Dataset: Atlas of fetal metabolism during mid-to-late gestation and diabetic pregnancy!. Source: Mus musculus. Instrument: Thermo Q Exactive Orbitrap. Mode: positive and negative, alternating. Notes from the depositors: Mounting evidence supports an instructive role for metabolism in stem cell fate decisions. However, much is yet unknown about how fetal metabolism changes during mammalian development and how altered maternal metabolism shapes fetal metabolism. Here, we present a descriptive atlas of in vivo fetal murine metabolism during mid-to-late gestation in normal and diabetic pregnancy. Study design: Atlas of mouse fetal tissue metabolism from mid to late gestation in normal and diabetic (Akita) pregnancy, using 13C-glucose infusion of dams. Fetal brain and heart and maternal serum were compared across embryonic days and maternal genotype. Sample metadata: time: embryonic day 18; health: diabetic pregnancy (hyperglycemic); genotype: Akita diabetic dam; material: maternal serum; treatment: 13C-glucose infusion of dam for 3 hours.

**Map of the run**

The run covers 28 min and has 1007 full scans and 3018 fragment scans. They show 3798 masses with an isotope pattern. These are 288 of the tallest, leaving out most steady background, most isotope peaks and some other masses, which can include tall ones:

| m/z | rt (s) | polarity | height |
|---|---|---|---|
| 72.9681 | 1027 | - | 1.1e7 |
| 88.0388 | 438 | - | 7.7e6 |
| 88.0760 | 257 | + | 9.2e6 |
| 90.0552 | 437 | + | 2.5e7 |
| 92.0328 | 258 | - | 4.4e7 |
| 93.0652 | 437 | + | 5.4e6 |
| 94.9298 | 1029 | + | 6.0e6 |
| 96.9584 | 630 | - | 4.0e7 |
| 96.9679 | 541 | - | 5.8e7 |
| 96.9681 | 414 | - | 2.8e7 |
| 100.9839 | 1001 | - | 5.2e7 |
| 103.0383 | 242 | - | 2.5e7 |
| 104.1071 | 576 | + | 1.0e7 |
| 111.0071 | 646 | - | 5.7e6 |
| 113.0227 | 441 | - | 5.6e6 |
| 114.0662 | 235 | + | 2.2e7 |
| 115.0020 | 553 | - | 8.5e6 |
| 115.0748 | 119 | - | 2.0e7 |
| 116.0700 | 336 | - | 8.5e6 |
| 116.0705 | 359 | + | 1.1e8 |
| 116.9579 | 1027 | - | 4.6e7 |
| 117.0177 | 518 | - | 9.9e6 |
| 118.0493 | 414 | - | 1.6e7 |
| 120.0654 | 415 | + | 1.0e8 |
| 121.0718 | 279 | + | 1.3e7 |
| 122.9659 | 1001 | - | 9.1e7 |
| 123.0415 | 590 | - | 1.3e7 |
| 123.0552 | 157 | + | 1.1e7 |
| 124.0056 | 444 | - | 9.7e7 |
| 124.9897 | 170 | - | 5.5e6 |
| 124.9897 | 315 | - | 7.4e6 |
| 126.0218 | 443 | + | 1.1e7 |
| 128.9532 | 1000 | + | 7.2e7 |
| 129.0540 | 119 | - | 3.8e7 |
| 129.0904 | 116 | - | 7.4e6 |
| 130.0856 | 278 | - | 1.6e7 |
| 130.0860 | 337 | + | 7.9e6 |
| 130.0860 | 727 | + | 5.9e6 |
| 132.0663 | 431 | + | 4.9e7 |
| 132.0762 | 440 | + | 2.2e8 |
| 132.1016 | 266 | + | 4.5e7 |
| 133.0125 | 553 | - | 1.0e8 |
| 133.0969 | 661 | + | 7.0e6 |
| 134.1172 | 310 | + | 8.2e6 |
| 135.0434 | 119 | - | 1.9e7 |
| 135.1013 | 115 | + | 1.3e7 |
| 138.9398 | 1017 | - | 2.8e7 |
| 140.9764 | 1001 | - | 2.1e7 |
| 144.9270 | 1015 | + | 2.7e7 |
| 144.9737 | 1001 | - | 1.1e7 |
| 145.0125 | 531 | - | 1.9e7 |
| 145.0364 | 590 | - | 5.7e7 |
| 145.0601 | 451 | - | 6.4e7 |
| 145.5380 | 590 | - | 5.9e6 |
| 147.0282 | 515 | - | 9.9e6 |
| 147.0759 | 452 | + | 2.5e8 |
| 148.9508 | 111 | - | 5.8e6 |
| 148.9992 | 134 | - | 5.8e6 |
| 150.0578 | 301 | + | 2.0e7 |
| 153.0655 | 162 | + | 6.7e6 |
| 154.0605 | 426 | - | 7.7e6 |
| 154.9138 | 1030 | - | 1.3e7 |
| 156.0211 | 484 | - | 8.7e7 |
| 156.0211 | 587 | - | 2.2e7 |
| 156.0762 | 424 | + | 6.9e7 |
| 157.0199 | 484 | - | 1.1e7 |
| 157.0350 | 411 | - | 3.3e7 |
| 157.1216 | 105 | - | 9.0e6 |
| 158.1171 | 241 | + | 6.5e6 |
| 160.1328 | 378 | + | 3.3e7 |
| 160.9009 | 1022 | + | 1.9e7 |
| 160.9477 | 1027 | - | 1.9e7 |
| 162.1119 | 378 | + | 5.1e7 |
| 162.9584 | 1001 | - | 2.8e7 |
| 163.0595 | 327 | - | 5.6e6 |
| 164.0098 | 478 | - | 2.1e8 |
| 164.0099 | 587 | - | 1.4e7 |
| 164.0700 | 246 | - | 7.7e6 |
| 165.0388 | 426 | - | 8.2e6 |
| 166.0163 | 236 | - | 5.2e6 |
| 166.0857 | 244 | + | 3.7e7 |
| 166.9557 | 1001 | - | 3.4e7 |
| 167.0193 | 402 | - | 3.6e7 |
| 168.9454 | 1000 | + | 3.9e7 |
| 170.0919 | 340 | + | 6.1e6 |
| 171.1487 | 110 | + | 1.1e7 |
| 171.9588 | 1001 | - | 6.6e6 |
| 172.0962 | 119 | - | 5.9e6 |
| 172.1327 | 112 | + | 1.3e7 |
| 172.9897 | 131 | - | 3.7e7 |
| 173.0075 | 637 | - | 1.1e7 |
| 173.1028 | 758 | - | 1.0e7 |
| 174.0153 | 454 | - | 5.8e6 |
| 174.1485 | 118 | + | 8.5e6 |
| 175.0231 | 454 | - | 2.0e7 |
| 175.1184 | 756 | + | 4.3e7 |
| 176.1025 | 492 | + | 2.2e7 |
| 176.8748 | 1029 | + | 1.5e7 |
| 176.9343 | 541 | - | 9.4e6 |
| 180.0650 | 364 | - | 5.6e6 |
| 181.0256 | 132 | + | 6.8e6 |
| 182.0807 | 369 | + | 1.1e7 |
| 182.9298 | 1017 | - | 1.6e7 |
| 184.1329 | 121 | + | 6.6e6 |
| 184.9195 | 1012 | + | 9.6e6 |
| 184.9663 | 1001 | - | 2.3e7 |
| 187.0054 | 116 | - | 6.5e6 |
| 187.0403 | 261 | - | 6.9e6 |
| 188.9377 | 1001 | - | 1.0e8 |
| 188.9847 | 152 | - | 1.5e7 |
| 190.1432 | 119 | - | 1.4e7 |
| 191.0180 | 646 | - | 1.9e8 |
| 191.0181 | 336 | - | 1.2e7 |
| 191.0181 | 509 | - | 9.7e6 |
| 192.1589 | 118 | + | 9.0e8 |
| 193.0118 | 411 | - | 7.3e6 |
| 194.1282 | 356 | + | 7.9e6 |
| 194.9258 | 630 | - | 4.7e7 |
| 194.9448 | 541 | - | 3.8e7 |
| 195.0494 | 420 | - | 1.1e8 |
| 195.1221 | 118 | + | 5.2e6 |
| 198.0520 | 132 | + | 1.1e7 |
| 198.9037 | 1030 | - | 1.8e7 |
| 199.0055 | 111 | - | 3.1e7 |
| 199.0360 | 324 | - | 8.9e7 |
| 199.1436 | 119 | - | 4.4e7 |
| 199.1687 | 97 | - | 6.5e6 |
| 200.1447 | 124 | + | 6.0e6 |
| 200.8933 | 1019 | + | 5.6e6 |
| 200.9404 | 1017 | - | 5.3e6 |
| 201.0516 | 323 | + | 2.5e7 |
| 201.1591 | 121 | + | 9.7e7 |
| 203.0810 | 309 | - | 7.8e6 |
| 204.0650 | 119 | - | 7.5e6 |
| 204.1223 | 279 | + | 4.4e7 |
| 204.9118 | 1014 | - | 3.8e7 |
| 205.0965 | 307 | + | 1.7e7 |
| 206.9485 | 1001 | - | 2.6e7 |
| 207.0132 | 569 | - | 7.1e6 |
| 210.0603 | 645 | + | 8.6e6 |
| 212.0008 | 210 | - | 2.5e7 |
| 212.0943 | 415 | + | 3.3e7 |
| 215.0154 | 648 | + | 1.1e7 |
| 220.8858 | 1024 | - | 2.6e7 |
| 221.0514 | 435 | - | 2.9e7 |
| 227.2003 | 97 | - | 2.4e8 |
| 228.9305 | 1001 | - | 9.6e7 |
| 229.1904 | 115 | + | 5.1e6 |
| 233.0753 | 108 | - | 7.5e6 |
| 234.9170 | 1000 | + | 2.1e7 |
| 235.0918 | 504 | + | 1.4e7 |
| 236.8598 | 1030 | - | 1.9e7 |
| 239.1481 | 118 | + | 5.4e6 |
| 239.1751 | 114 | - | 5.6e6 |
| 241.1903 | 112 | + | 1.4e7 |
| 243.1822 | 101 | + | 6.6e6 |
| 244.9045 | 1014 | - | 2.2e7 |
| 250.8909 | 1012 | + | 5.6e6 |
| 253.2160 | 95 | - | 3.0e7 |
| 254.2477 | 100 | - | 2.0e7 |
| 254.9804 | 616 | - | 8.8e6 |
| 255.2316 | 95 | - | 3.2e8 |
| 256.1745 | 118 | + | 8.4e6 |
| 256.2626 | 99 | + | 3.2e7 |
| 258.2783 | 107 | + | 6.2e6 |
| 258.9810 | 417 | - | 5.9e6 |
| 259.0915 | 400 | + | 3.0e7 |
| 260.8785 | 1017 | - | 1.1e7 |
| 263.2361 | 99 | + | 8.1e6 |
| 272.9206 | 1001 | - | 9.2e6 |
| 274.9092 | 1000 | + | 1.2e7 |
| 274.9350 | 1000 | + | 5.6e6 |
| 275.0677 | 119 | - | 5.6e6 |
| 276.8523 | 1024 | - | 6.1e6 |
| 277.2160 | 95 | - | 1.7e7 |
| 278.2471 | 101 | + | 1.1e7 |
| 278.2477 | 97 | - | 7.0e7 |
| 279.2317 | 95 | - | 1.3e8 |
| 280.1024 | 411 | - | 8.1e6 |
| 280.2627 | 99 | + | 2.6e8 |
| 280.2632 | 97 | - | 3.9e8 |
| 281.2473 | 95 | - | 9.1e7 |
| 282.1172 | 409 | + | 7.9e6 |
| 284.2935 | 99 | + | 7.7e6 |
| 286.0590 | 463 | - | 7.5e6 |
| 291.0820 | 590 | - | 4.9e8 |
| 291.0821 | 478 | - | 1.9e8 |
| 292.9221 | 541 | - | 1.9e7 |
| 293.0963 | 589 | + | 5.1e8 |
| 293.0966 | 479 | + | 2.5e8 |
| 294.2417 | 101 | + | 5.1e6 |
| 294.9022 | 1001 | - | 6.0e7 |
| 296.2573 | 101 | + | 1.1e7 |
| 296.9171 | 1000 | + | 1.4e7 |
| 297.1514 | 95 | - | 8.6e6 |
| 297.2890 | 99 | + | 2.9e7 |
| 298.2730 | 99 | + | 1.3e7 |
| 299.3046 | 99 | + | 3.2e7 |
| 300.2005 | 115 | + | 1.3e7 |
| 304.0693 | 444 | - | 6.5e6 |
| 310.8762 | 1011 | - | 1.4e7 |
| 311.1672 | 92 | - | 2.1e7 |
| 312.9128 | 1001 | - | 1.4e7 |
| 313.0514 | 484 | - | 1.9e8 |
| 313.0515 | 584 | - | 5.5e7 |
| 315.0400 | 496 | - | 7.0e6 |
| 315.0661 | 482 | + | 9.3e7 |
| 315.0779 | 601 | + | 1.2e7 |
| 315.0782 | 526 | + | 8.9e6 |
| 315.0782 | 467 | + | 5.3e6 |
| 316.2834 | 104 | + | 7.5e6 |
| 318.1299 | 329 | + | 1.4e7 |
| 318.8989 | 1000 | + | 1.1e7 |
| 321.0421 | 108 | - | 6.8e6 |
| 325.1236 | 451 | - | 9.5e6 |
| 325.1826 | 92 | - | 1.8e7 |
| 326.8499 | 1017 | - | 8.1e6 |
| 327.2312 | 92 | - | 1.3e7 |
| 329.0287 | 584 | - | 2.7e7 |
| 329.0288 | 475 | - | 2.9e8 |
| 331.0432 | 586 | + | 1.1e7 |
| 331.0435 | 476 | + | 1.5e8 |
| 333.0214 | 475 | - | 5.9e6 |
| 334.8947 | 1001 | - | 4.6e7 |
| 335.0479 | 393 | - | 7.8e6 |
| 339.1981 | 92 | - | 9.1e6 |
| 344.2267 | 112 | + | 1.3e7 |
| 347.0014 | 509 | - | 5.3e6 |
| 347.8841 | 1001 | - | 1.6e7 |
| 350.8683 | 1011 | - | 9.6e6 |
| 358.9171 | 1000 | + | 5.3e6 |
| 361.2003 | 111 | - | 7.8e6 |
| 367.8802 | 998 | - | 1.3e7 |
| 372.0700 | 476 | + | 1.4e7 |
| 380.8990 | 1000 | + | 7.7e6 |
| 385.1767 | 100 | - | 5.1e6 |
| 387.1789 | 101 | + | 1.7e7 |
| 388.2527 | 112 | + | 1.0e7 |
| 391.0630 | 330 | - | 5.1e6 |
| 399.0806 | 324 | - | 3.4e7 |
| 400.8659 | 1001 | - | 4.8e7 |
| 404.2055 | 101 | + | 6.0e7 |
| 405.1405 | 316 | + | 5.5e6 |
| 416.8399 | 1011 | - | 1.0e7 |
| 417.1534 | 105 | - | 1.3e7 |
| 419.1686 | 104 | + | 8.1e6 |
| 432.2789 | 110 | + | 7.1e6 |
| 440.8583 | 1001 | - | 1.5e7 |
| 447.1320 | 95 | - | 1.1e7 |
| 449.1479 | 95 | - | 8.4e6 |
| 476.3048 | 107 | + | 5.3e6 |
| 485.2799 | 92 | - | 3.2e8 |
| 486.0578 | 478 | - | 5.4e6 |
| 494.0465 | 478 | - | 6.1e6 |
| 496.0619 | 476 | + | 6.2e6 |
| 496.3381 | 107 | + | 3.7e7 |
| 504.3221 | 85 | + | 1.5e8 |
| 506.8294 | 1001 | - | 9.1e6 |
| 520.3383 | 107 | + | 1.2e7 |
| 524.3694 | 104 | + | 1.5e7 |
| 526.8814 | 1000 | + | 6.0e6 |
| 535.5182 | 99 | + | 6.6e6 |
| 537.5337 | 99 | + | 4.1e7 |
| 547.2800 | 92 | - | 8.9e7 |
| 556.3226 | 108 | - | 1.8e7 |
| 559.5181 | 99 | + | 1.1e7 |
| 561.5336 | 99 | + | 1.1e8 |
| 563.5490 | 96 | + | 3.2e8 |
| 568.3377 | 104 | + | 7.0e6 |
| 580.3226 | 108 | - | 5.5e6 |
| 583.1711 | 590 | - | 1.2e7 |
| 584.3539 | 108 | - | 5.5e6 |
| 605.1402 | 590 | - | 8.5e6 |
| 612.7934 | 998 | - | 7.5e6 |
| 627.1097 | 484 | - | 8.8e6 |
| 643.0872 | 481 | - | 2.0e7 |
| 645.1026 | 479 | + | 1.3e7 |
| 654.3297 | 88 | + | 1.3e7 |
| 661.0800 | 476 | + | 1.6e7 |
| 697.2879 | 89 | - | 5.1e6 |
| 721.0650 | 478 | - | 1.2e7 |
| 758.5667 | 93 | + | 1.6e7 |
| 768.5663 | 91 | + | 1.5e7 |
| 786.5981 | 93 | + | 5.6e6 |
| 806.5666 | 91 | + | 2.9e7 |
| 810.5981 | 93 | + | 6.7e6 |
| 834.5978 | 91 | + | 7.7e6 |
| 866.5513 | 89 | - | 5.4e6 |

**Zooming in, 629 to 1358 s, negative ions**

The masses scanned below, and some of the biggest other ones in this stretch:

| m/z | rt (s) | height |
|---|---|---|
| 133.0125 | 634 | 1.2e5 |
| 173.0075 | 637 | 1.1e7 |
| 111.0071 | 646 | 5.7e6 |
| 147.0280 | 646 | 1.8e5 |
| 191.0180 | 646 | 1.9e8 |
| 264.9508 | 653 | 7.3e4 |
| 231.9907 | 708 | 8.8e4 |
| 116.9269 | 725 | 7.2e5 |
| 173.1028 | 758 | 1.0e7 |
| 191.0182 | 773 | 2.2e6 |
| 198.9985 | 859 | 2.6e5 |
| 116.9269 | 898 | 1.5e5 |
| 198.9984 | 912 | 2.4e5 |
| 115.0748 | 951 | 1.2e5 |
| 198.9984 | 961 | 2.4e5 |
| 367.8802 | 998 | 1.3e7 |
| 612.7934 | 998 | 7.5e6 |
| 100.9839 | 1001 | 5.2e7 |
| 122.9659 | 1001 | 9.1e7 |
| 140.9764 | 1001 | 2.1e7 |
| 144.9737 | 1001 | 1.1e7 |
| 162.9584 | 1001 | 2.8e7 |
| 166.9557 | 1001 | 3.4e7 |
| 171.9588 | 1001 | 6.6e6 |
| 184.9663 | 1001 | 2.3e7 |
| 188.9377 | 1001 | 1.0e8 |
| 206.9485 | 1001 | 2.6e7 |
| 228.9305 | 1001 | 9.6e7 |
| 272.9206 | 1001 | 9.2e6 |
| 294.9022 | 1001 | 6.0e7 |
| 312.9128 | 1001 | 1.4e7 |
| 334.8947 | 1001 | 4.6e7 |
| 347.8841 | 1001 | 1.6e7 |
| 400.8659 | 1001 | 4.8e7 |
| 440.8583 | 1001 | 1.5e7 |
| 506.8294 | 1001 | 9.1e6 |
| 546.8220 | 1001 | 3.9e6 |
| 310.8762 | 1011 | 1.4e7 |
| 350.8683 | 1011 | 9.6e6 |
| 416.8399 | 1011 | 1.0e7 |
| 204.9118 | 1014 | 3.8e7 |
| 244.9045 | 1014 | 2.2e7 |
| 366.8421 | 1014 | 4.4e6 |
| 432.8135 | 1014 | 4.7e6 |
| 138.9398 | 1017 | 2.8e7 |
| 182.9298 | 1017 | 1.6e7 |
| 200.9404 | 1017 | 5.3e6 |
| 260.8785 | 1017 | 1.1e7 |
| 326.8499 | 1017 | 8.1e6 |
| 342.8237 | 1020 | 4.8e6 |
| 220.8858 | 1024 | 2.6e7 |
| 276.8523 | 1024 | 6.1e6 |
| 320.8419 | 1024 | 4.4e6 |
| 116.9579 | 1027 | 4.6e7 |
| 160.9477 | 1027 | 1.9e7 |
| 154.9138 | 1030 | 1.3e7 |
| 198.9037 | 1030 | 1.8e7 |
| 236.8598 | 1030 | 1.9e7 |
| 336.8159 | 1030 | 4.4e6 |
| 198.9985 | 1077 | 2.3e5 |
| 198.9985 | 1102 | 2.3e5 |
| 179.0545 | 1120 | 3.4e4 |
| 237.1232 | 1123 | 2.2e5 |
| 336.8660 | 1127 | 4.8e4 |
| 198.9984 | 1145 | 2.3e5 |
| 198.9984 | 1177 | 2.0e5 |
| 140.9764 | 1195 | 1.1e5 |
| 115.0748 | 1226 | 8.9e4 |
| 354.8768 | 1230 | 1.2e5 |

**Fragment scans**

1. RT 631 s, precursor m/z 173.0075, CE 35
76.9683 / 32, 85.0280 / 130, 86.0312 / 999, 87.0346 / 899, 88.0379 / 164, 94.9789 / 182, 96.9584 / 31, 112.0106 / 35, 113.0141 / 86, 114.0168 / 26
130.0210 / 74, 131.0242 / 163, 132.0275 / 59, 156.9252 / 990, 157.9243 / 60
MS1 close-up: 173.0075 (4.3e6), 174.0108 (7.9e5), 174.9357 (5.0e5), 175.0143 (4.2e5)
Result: The ion is C6H5O6-. Much of the strong signal is not assigned to this ion.

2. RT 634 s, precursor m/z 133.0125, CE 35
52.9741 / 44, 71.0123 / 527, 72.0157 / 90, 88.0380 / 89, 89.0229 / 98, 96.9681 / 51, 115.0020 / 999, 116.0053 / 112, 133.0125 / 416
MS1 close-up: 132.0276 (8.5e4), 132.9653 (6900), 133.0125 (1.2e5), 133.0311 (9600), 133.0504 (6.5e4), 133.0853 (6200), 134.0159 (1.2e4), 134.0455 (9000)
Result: The ion is C4H5O5-. Estimated probability 0.92.
Peaks: m/z 71.0123 C3H3O2- (loss of CH2O3); m/z 89.0229 C3H5O3- (loss of CO2); m/z 115.0020 C4H3O4- (loss of H2O)

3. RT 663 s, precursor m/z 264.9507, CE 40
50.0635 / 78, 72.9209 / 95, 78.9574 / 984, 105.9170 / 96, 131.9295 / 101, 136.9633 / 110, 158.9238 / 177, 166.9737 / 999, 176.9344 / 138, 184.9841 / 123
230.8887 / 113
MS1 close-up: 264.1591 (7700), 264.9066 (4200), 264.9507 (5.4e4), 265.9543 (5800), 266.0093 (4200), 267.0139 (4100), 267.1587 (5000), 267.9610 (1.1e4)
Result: C3H8O10P2, [M-H]-: 2,3-bisphospho-D-glycerate or an isomer (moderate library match). O=C(O)C(COP(=O)(O)O)OP(=O)(O)O. (Organooxygen compounds).
Peaks: m/z 78.9574 O3P- (loss of C3H7O7P); m/z 158.9238 HO6P2- (loss of C3H6O4); m/z 166.9737 C3H4O6P- (loss of H3PO4); m/z 176.9344 H3O7P2- (loss of C3H4O3); m/z 184.9841 C3H6O7P- (loss of HPO3)

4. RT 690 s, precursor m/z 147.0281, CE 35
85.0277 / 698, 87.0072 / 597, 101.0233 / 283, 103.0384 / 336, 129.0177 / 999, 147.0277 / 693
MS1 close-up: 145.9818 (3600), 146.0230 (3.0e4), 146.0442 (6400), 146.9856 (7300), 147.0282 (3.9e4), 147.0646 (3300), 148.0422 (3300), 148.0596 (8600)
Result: Neutral formula C5H8O5 ([M-H]-); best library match Citramalic acid, SMILES CC(O)(CC(=O)O)C(=O)O. Ambiguous: 3-Hydroxyglutaric acid (O=C(O)CC(O)CC(=O)O) fits too. Belongs to Lipids and lipid-like molecules / Fatty Acyls.
Peaks: m/z 87.0072 C3H3O3- (loss of C2H4O2); m/z 101.0233 C4H5O3- (loss of CH2O2); m/z 103.0384 C4H7O3- (loss of CO2); m/z 129.0177 C5H5O4- (loss of H2O)

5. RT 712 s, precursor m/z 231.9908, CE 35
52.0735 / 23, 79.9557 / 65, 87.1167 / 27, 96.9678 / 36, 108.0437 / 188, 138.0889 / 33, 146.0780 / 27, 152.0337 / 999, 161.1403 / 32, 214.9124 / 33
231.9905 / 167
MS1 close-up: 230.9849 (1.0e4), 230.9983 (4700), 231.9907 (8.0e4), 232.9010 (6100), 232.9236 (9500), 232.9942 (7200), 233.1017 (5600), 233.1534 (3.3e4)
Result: Candidate ion formulas, none certain: C7H6NO6S-, score 0.14. Neutral losses: SO3 to 152.0337.

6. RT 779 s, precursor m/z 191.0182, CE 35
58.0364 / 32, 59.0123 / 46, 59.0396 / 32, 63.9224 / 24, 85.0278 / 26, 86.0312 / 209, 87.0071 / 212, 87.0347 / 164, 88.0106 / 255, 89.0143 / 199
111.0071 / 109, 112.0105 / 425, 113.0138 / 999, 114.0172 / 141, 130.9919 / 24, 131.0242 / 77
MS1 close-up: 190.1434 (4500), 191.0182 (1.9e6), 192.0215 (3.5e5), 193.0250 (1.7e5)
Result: The ion is C6H7O7-. This scan alone may not settle the call. Much of the strong signal is not assigned to this ion.

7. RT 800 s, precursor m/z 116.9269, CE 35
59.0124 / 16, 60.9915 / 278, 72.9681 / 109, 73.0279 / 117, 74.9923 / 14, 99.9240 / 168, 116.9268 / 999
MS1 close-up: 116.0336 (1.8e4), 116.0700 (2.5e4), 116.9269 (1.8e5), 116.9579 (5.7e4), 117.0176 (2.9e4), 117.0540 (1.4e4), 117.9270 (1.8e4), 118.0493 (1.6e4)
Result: No confident match or formula.

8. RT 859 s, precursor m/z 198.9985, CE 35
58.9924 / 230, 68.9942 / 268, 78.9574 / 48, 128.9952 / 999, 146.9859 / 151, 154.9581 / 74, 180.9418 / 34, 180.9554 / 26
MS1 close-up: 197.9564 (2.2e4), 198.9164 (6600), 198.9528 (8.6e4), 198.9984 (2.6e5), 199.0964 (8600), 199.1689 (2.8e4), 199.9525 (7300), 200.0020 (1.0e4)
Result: Candidate ion formulas, none certain: C4H8O7P-, score 0.48.

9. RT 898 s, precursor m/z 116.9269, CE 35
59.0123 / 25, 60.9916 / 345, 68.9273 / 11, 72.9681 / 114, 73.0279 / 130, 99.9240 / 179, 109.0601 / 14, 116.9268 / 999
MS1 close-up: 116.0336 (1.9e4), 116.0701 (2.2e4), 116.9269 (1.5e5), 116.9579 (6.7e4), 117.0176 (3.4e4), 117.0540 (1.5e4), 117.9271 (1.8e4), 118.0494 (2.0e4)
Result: Unassigned.

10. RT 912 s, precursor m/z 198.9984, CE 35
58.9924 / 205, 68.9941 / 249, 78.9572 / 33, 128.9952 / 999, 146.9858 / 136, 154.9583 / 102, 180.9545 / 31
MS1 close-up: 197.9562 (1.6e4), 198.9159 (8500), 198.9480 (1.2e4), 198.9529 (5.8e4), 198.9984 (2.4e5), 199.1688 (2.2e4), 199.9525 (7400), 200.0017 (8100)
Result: Candidate ion formulas, none certain: C4H8O7P-, score 0.19.

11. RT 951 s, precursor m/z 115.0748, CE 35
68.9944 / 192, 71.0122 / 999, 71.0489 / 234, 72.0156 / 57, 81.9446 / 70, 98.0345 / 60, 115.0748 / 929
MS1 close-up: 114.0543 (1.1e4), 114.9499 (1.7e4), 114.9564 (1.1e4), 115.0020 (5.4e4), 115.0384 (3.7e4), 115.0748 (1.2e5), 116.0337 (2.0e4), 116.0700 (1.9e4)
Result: Candidate ion formulas, none certain: C6H11O2-, score 0.67. Top candidate: [M-H]- of C6H12O2. Under C6H11O2-: fragments: 71.0489 C4H7O-, 71.0122 C3H3O2-. The spectrum may be mixed.

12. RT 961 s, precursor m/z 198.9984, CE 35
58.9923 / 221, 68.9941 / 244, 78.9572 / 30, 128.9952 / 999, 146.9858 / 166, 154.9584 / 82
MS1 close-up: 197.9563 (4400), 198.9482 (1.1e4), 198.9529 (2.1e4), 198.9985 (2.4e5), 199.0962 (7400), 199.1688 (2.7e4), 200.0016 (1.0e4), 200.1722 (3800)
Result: Candidate ion formulas, none certain: C4H8O7P-, score 0.36.

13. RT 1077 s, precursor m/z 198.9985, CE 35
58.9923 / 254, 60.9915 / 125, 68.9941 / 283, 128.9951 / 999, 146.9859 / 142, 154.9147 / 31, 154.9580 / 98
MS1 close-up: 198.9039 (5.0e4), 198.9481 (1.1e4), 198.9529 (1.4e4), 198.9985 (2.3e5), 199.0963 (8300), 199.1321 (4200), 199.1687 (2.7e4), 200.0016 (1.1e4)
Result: Candidate ion formulas, none certain: C4H8O7P-, score 0.37.

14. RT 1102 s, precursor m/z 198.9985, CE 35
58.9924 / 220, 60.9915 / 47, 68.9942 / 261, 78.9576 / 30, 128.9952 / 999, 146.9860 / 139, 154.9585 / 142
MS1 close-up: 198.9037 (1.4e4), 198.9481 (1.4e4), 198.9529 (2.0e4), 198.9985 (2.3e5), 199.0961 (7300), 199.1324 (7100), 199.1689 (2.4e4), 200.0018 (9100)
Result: Candidate ion formulas, none certain: C4H8O7P-, score 0.52. Top candidate: [M-H]- of C4H9O7P. Under C4H8O7P-: assigned ions: 128.9952 CH6O5P-, 60.9915 CHO3-.

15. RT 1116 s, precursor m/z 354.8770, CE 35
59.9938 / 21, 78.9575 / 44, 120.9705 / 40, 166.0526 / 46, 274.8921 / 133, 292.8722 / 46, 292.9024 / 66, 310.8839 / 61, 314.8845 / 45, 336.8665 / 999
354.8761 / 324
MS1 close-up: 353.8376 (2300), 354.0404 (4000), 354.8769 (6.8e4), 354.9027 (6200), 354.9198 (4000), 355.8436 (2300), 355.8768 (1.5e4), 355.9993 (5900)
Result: Reads as inorganic or metal-containing ion. Estimated probability 0.80.

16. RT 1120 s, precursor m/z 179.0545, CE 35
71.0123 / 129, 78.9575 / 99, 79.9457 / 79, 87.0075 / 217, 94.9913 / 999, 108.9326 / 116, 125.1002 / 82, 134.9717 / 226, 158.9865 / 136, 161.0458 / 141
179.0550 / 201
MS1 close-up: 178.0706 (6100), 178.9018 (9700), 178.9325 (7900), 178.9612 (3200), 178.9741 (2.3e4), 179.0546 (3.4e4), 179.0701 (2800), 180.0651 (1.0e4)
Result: Best ion formula, uncertain: C6H11O6-. Another ion of the same compound would help confirm this. Much of the strong signal is not assigned to this ion. The spectrum may be mixed.

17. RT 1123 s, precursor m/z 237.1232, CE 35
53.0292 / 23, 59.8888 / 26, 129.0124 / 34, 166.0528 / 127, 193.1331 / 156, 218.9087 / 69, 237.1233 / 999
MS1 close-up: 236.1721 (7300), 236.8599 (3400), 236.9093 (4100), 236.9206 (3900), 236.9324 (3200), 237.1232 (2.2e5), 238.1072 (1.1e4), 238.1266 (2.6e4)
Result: Best ion formula, uncertain: C12H17N2O3-. This scan alone may not settle the call.

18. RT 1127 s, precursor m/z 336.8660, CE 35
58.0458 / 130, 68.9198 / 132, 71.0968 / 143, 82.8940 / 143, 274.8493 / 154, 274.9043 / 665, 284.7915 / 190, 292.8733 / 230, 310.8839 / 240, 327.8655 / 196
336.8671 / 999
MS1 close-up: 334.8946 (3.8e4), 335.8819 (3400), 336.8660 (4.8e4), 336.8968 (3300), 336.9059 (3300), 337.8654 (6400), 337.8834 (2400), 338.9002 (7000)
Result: Reads as inorganic or metal-containing ion. Estimated probability 0.65.

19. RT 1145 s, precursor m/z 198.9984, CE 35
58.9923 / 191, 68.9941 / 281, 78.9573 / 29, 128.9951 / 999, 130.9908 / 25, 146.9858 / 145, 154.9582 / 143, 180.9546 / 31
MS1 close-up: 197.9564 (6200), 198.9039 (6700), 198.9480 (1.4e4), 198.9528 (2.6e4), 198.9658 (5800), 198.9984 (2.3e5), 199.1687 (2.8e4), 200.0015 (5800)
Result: Candidate ion formulas, none certain: C4H8O7P-, score 0.30.

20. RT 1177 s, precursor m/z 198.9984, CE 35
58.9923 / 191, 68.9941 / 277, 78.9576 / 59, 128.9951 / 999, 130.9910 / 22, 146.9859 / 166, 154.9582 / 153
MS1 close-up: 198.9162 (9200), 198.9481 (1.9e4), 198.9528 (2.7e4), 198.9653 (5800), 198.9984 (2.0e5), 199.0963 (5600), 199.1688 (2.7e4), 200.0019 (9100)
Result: Candidate ion formulas, none certain: C4H8O7P-, score 0.41.

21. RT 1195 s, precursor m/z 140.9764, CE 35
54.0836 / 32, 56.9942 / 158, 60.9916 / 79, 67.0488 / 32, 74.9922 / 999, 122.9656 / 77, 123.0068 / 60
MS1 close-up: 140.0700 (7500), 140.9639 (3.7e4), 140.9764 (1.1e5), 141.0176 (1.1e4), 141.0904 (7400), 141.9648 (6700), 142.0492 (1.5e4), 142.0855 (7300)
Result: Candidate ion formulas, none certain: C3H6ClO2S-, score 0.10.

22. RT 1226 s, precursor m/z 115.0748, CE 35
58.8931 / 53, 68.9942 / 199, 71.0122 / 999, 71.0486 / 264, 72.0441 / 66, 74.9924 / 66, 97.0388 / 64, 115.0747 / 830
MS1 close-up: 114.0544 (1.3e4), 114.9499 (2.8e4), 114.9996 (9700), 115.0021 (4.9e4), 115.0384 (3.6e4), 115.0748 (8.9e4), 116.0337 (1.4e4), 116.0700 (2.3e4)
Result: Candidate ion formulas, none certain: C6H11O2-, score 0.70. Top candidate: [M-H]- of C6H12O2. Under C6H11O2-: fragment formulas: 71.0486 C4H7O-, 71.0122 C3H3O2-. The spectrum may be mixed.

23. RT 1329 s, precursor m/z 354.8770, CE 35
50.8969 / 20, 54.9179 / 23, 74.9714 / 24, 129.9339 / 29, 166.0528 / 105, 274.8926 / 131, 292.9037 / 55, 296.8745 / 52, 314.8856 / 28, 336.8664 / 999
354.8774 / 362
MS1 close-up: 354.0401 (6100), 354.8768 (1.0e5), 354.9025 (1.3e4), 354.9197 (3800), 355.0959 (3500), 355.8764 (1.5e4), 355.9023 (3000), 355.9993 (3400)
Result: Reads as inorganic or metal-containing ion. Estimated probability 0.80.

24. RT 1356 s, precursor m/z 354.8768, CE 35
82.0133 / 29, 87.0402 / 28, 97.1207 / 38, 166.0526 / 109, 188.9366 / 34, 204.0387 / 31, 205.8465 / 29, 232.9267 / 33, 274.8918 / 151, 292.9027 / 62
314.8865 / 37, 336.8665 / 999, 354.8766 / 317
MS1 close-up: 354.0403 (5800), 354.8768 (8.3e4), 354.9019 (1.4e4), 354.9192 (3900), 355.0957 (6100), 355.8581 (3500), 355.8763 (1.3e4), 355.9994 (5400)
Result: Reads as inorganic or metal-containing ion. Estimated probability 0.80.

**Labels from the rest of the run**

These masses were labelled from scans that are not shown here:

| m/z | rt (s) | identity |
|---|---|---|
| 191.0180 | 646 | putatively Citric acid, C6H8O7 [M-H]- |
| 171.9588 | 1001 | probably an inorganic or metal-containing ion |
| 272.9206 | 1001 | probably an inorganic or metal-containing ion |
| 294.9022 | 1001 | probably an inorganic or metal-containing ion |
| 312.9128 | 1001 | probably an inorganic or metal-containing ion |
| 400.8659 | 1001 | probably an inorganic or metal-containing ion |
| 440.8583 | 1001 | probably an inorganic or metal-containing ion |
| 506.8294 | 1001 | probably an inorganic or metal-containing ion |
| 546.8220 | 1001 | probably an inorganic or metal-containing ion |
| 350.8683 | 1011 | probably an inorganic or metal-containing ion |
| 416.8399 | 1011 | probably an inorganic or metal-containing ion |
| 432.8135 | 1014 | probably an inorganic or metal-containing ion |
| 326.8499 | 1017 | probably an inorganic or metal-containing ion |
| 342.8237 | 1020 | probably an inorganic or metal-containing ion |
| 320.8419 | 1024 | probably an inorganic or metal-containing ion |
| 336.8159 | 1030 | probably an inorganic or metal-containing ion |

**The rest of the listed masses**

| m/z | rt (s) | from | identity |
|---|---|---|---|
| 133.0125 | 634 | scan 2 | C4H5O5- |
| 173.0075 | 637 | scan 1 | probably C6H5O6- (the spectrum may be mixed) |
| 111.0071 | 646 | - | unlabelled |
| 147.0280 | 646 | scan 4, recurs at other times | putatively Citramalic acid or an isomer, C5H8O5 [M-H]- (perhaps background, or a peak's tail) |
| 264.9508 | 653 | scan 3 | tentatively 2,3-bisphospho-D-glycerate or an isomer, C3H8O10P2 [M-H]- |
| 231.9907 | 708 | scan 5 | unlabelled |
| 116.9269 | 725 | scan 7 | unlabelled |
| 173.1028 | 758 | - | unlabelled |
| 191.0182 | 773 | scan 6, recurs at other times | probably C6H7O7- (the spectrum may be mixed) (perhaps background, or a peak's tail) |
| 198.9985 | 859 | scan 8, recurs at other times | unlabelled (perhaps background, or a peak's tail) |
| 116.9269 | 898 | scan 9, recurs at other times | unlabelled (perhaps background, or a peak's tail) |
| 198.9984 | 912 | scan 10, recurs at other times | unlabelled (perhaps background, or a peak's tail) |
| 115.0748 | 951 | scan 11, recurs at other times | unlabelled (perhaps background, or a peak's tail) |
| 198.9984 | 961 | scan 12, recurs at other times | unlabelled (perhaps background, or a peak's tail) |
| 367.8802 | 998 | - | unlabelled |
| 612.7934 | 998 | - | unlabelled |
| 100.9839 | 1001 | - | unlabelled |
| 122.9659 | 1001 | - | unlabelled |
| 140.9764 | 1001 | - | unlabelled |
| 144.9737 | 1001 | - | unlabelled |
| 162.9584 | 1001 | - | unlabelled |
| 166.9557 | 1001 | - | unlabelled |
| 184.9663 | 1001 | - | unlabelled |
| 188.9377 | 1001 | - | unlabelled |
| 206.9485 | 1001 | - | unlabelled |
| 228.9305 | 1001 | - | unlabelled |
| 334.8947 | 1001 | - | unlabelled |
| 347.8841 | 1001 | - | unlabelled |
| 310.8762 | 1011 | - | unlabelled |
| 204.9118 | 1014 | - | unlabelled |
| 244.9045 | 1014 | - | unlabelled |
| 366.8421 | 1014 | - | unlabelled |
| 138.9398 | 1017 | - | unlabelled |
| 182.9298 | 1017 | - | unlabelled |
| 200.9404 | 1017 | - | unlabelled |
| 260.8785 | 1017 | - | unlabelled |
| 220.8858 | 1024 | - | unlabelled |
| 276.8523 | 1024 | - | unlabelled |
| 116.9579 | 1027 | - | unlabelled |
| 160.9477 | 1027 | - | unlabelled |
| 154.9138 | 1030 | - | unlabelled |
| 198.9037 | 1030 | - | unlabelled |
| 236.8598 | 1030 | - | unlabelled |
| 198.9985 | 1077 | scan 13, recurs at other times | unlabelled (perhaps background, or a peak's tail) |
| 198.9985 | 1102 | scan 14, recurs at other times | unlabelled (perhaps background, or a peak's tail) |
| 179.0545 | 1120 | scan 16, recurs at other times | tentatively C6H11O6- (the spectrum may be mixed) (perhaps background, or a peak's tail) |
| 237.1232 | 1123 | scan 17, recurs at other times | tentatively C12H17N2O3- (perhaps background, or a peak's tail) |
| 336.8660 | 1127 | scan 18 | probably an inorganic or metal-containing ion |
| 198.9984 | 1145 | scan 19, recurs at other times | unlabelled (perhaps background, or a peak's tail) |
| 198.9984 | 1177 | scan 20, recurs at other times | unlabelled (perhaps background, or a peak's tail) |
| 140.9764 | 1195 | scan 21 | unlabelled |
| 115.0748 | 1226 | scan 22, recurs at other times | unlabelled (perhaps background, or a peak's tail) |
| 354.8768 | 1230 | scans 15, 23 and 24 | probably an inorganic or metal-containing ion |